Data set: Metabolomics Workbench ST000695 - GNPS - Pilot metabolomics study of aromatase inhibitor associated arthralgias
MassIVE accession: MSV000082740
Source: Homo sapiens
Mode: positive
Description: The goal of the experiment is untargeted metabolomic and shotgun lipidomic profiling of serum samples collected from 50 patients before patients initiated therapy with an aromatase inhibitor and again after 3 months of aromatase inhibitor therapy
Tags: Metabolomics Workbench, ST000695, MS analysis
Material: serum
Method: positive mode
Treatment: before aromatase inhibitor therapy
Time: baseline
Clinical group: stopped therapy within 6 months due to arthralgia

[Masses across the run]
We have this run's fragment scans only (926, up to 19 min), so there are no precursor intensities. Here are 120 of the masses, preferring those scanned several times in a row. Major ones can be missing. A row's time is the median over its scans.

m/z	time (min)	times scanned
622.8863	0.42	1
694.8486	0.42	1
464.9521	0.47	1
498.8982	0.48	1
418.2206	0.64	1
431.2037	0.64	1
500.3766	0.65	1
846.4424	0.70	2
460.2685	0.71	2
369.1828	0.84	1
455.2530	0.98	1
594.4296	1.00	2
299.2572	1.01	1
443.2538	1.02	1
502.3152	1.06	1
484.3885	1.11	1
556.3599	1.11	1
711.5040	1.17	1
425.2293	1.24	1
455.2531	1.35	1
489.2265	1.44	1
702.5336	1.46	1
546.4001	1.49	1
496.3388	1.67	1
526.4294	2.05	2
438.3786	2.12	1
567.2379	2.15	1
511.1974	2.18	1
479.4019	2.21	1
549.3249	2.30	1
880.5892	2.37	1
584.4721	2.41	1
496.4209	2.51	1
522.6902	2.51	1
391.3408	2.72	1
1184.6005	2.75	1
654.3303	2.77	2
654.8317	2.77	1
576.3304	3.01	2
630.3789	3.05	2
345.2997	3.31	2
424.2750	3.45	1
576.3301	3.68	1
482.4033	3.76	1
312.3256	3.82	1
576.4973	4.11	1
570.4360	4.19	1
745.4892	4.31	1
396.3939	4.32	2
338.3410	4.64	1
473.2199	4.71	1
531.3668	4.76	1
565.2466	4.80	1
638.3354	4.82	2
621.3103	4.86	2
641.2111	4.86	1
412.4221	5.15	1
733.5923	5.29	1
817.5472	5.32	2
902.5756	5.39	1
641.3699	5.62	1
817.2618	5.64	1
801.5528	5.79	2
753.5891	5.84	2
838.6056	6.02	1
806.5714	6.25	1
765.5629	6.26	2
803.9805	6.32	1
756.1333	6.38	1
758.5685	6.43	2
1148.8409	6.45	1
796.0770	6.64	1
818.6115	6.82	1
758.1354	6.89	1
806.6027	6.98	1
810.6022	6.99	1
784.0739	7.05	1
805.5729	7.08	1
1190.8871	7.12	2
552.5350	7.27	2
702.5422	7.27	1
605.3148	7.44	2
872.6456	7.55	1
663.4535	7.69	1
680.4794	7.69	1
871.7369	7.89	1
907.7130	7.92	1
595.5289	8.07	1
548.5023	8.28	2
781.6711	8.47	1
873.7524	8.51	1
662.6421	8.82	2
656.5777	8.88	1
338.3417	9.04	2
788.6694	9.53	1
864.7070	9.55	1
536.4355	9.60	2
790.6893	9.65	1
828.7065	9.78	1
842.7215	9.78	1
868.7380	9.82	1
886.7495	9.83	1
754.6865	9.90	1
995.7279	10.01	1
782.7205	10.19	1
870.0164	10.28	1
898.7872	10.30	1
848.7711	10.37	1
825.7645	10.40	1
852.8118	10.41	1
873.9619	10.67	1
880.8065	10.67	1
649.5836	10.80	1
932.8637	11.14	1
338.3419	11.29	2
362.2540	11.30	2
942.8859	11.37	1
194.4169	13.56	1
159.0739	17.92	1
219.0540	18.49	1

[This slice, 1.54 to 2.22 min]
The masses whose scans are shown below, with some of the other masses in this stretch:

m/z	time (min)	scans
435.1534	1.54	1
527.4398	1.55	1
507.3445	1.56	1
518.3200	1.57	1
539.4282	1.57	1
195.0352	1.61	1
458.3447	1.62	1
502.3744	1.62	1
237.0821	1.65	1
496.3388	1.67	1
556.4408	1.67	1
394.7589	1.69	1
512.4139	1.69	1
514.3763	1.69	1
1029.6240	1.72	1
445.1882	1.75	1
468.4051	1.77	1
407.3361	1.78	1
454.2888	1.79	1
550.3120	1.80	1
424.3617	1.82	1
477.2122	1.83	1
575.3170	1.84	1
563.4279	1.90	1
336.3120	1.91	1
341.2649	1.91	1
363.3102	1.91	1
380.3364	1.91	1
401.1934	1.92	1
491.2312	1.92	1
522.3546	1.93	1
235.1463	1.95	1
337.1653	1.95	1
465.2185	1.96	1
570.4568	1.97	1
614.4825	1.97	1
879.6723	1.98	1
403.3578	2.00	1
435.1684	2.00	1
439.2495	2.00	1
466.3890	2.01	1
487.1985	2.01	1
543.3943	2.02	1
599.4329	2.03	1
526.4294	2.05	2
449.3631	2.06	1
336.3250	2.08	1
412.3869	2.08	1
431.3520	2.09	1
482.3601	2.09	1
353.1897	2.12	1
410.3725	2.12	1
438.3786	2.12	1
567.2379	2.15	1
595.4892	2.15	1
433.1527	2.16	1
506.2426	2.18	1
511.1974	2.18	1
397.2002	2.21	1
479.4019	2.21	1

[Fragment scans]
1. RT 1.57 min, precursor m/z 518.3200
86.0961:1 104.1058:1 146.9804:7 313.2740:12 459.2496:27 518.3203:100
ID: Tentatively the lipid LPC 16:0 (C24H50NO7P, [M+Na]+). Estimated probability 0.64.
Assigned peaks: m/z 518.3203 C24H50NNaO7P+ (precursor); m/z 459.2496 C21H41NaO7P+; m/z 313.2740 C19H37O3+

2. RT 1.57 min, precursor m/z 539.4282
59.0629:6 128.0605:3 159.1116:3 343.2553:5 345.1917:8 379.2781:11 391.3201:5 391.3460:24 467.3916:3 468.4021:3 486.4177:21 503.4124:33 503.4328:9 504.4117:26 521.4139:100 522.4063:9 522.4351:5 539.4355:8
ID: Ion formula probably C32H59O6+. A better scan would help confirm this.

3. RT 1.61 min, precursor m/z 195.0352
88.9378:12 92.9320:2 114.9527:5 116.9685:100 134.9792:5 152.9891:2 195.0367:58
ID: Reads as inorganic or metal-containing ion. Estimated probability 0.80.

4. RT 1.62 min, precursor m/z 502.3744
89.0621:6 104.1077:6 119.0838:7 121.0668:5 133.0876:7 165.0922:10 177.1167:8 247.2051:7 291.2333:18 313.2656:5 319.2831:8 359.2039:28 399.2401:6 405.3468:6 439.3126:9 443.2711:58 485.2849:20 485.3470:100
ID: Ion formula probably C27H52NO7+.

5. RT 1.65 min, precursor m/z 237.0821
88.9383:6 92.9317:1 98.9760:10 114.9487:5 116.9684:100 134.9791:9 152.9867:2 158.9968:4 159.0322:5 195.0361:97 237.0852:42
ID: Reads as inorganic or metal-containing ion. Estimated probability 0.93.

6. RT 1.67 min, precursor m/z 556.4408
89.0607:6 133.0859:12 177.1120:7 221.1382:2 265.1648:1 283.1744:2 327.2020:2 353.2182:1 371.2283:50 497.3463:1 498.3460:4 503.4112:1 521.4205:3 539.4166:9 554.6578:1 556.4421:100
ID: Likely Octaethylene glycol monododecyl ether, CCCCCCCCCCCCOCCOCCOCCOCCOCCOCCOCCOCCO or a close isomer (C28H58O9, [M+NH4]+). Estimated probability 0.71.
Assigned peaks: m/z 556.4421 C28H62NO9+ (precursor); m/z 539.4166 C28H59O9+; m/z 371.2283 C16H35O9+; m/z 327.2020 C14H31O8+; m/z 177.1120 C8H17O4+; m/z 133.0859 C6H13O3+; m/z 89.0607 C4H9O2+

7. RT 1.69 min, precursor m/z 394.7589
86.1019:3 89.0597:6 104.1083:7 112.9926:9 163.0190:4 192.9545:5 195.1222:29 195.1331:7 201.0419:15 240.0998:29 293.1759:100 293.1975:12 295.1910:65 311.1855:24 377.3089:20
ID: Small ions: 104.1083 C5H14NO+, 89.0597 C4H9O2+.

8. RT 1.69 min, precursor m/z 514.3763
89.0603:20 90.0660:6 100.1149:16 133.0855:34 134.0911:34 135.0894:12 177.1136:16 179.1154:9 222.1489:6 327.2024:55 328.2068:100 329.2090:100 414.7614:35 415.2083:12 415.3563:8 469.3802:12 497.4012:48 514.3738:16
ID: Small ions: 89.0603 C4H9O2+. Often a marker: 89.0603 (polyethylene glycol unit); isomers are possible.

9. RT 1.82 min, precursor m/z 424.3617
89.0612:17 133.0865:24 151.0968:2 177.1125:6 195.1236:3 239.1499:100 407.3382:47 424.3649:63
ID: Likely Laureth-5, CCCCCCCCCCCCOCCOCCOCCOCCOCCO or a close isomer (C22H46O6, [M+NH4]+). Estimated probability 0.78. Class: Organooxygen compounds.
Assigned peaks: m/z 424.3649 C22H50NO6+ (precursor); m/z 407.3382 C22H47O6+; m/z 239.1499 C10H23O6+

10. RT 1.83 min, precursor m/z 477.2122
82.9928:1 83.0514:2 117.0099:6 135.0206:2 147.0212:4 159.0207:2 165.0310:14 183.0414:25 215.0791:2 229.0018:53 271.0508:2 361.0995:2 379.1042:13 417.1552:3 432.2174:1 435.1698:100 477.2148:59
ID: Ion formula probably C22H39O7P2+. Estimated probability 0.74.
Assigned peaks: m/z 477.2148 C22H39O7P2+ (precursor); m/z 435.1698 C19H33O7P2+; m/z 229.0018 C5H11O6P2+; m/z 165.0310 C5H10O4P+; m/z 147.0212 C5H8O3P+

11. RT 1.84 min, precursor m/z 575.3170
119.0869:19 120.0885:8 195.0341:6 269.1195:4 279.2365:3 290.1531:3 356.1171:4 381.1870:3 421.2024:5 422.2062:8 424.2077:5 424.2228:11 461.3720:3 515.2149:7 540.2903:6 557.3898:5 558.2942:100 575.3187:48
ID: Losses from the precursor: NH3 to 558.2942. Small ions: 119.0869 C9H11+.

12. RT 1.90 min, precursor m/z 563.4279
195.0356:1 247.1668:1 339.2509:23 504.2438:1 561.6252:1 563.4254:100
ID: Ion formula probably C32H60NaO6+. This ion alone may not settle the call. Estimated probability 0.85.
Assigned peaks: m/z 563.4254 C32H60NaO6+ (precursor); m/z 247.1668 C14H24NaO2+

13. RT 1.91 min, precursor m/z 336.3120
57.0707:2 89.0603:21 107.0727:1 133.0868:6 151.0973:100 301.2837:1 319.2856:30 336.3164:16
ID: Likely Triethylene Glycol Monododecyl Ether, CCCCCCCCCCCCOCCOCCOCCO or a close isomer (C18H38O4, [M+NH4]+). Estimated probability 0.80.
Assigned peaks: m/z 319.2856 C18H39O4+; m/z 151.0973 C6H15O4+

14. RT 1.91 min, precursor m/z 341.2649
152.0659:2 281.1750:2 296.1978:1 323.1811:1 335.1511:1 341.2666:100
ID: Appears at about the same time as scan 13, and together they fit one molecule, C18H38O4, as [M+NH4]+ there and [M+Na]+ here. So this ion is probably C18H38NaO4+.

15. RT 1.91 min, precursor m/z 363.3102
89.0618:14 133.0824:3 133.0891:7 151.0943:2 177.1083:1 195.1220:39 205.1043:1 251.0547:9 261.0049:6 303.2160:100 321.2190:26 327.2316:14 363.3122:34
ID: Ion formula C20H43O5+; adduct and structure open. A better scan would help confirm this. Much of the strong signal is not assigned to this ion.

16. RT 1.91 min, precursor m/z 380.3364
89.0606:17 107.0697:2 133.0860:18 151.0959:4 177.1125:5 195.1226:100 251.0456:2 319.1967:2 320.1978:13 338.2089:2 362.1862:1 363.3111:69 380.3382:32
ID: Likely 3,6,9,12-Tetraoxatetracosan-1-ol, CCCCCCCCCCCCOCCOCCOCCOCCO or a close isomer (C20H42O5, [M+NH4]+). Estimated probability 0.79. Class: Organooxygen compounds.
Assigned peaks: m/z 380.3382 C20H46NO5+ (precursor); m/z 363.3111 C20H43O5+; m/z 195.1226 C8H19O5+; m/z 151.0959 C6H15O4+

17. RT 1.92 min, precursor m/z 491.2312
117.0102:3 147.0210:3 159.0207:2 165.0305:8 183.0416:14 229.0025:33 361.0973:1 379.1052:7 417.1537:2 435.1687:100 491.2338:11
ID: Ion formula probably C23H41O7P2+. Estimated probability 0.59.
Assigned peaks: m/z 491.2338 C23H41O7P2+ (precursor); m/z 435.1687 C19H33O7P2+; m/z 379.1052 C15H25O7P2+; m/z 229.0025 C5H11O6P2+; m/z 165.0305 C5H10O4P+

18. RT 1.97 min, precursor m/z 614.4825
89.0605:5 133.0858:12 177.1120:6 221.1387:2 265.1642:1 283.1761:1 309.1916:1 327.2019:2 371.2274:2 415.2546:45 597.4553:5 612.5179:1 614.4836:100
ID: C31H68NO10+; most likely C31H64O10 as [M+NH4]+. No structure assigned. Estimated probability 0.85.
Assigned peaks: m/z 614.4836 C31H68NO10+ (precursor); m/z 597.4553 C31H65O10+; m/z 415.2546 C18H39O10+; m/z 371.2274 C16H35O9+; m/z 221.1387 C10H21O5+; m/z 177.1120 C8H17O4+; m/z 133.0858 C6H13O3+; m/z 89.0605 C4H9O2+
Chance of each structure for C31H64O10 [M+NH4]+: 5% CCCCCCCCCCCCCOCCOCCOCCOCCOCCOCCOCCOCCOCCO; 5% CCCCCCCC(CCCCC)OCCOCCOCCOCCOCCOCCOCCOCCOCCO; 3% CCCCCCCCCCCC(C)OCCOCCOCCOCCOCCOCCOCCOCCOCCO (in silico); 87% not listed

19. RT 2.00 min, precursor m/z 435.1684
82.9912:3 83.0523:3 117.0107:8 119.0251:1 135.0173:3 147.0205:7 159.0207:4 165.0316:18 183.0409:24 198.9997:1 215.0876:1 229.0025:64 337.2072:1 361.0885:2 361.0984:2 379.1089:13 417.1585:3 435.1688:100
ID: C19H33O7P2+; most likely C19H32O7P2 as [M+H]+. No structure assigned. Estimated probability 0.81.
Assigned peaks: m/z 435.1688 C19H33O7P2+ (precursor); m/z 417.1585 C19H31O6P2+; m/z 379.1089 C15H25O7P2+; m/z 229.0025 C5H11O6P2+; m/z 165.0316 C5H10O4P+; m/z 159.0207 C6H8O3P+; m/z 147.0205 C5H8O3P+
Chance of each structure for C19H32O7P2 [M+H]+: 18% CC(C)(C)c1ccc(OP2OCC(CO)(COP(O)O)CO2)c(C(C)(C)C)c1 (in silico); 82% not listed

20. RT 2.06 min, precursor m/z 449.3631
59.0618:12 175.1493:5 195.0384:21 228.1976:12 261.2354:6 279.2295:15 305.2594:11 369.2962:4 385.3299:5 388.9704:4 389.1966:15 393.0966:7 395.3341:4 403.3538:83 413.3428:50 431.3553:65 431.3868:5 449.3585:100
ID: Losses from the precursor: H2O to 431.3553, 2 H2O to 413.3428.

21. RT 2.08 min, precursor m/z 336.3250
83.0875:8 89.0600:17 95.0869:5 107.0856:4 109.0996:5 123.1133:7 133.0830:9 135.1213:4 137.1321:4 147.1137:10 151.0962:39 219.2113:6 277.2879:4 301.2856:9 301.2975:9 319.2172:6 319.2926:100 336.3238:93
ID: Ion formula C22H42NO+; adduct and structure open. A better scan would help confirm this. Much of the strong signal is not assigned to this ion.

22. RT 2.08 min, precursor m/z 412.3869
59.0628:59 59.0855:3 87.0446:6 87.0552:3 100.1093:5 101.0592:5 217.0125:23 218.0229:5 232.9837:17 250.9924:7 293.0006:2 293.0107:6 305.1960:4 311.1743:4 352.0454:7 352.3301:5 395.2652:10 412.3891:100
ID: Small ions: 87.0552 C3H7N2O+, 87.0446 C4H7O2+.

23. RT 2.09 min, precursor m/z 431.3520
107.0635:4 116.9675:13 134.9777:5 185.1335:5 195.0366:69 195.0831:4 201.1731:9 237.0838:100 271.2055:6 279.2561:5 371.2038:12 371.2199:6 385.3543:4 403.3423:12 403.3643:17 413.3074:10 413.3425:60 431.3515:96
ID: Ion formula probably C28H47O3+. Possibly formed in the source.

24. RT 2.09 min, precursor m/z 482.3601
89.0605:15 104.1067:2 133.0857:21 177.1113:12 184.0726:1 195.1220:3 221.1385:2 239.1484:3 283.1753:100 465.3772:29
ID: Ion formula probably C24H53NO6P+.

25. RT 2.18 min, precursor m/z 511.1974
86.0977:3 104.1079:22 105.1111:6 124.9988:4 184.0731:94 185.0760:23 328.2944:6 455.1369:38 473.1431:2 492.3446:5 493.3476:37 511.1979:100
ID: Losses from the precursor: C4H8 to 455.1369. Small ions: 104.1079 C5H14NO+. Often a marker: 104.1079 (choline); isomers are possible.

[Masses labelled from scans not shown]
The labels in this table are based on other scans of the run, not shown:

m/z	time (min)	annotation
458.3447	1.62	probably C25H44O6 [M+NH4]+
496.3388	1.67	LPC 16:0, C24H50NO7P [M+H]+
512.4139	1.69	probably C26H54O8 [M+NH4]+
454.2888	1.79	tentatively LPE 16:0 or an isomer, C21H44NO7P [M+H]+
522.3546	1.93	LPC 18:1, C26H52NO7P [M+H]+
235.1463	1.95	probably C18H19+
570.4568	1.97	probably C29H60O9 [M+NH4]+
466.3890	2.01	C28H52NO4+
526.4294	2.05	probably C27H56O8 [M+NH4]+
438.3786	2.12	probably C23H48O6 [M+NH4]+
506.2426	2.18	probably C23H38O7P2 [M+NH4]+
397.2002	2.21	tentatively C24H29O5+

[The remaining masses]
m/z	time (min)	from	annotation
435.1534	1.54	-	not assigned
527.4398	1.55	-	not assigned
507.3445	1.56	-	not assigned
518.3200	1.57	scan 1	tentatively LPC 16:0, C24H50NO7P [M+Na]+
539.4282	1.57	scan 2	tentatively C32H59O6+
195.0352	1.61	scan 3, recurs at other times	probably an inorganic or metal-containing ion (perhaps background, or a peak's tail)
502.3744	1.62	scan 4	tentatively C27H52NO7+
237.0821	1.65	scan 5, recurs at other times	probably an inorganic or metal-containing ion (perhaps background, or a peak's tail)
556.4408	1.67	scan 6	likely Octaethylene glycol monododecyl ether or an isomer, C28H58O9 [M+NH4]+, usually a lab contaminant
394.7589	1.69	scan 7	not assigned
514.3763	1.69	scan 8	not assigned
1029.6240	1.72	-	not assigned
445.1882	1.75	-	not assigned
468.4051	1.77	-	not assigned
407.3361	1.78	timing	probably [M+H]+ of the molecule that gives 424.3617 (likely Laureth-5 or an isomer), usually a lab contaminant
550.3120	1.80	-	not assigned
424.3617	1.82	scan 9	likely Laureth-5 or an isomer, C22H46O6 [M+NH4]+, usually a lab contaminant
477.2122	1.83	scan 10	tentatively C22H39O7P2+
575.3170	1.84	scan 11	not assigned
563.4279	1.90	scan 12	tentatively C32H60NaO6+
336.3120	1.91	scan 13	likely Triethylene Glycol Monododecyl Ether or an isomer, C18H38O4 [M+NH4]+, usually a lab contaminant
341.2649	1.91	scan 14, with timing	probably [M+Na]+ of the molecule that gives 336.3120 (likely Triethylene Glycol Monododecyl Ether or an isomer), usually a lab contaminant
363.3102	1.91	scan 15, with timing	probably [M+H]+ of the molecule that gives 380.3364 (likely 3,6,9,12-Tetraoxatetracosan-1-ol or an isomer), usually a lab contaminant
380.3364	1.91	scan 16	likely 3,6,9,12-Tetraoxatetracosan-1-ol or an isomer, C20H42O5 [M+NH4]+, usually a lab contaminant
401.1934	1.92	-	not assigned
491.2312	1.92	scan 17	tentatively C23H41O7P2+
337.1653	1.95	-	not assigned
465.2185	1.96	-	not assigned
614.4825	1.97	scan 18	probably C31H64O10 [M+NH4]+
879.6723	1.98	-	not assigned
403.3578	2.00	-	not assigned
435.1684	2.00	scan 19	probably C19H32O7P2 [M+H]+
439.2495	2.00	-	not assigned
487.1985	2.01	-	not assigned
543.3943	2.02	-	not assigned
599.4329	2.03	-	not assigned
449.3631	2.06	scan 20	not assigned
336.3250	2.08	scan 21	probably C22H42NO+ (the spectrum may be mixed)
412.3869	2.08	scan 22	not assigned
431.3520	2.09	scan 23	tentatively C28H47O3+
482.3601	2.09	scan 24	tentatively C24H53NO6P+
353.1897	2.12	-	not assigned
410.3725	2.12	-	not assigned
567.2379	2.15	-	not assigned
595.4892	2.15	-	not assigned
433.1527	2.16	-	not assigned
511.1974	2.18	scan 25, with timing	probably [M+Na]+ of the molecule that gives 506.2426 (C23H38O7P2)
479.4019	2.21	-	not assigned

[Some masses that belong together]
- At 1.82 min, 2 masses probably come from one molecule, likely Laureth-5 or an isomer (C22H46O6), usually a lab contaminant: 424.3617 [M+NH4]+ and 407.3361 [M+H]+.
- At 1.91 min, 2 masses probably come from one molecule, likely Triethylene Glycol Monododecyl Ether or an isomer (C18H38O4), usually a lab contaminant: 336.3120 [M+NH4]+ and 341.2649 [M+Na]+.
- At 1.91 min, 2 masses probably come from one molecule, likely 3,6,9,12-Tetraoxatetracosan-1-ol or an isomer (C20H42O5), usually a lab contaminant: 380.3364 [M+NH4]+ and 363.3102 [M+H]+.
- At 2.18 min, 2 masses probably come from one molecule, C23H38O7P2: 506.2426 [M+NH4]+ and 511.1974 [M+Na]+.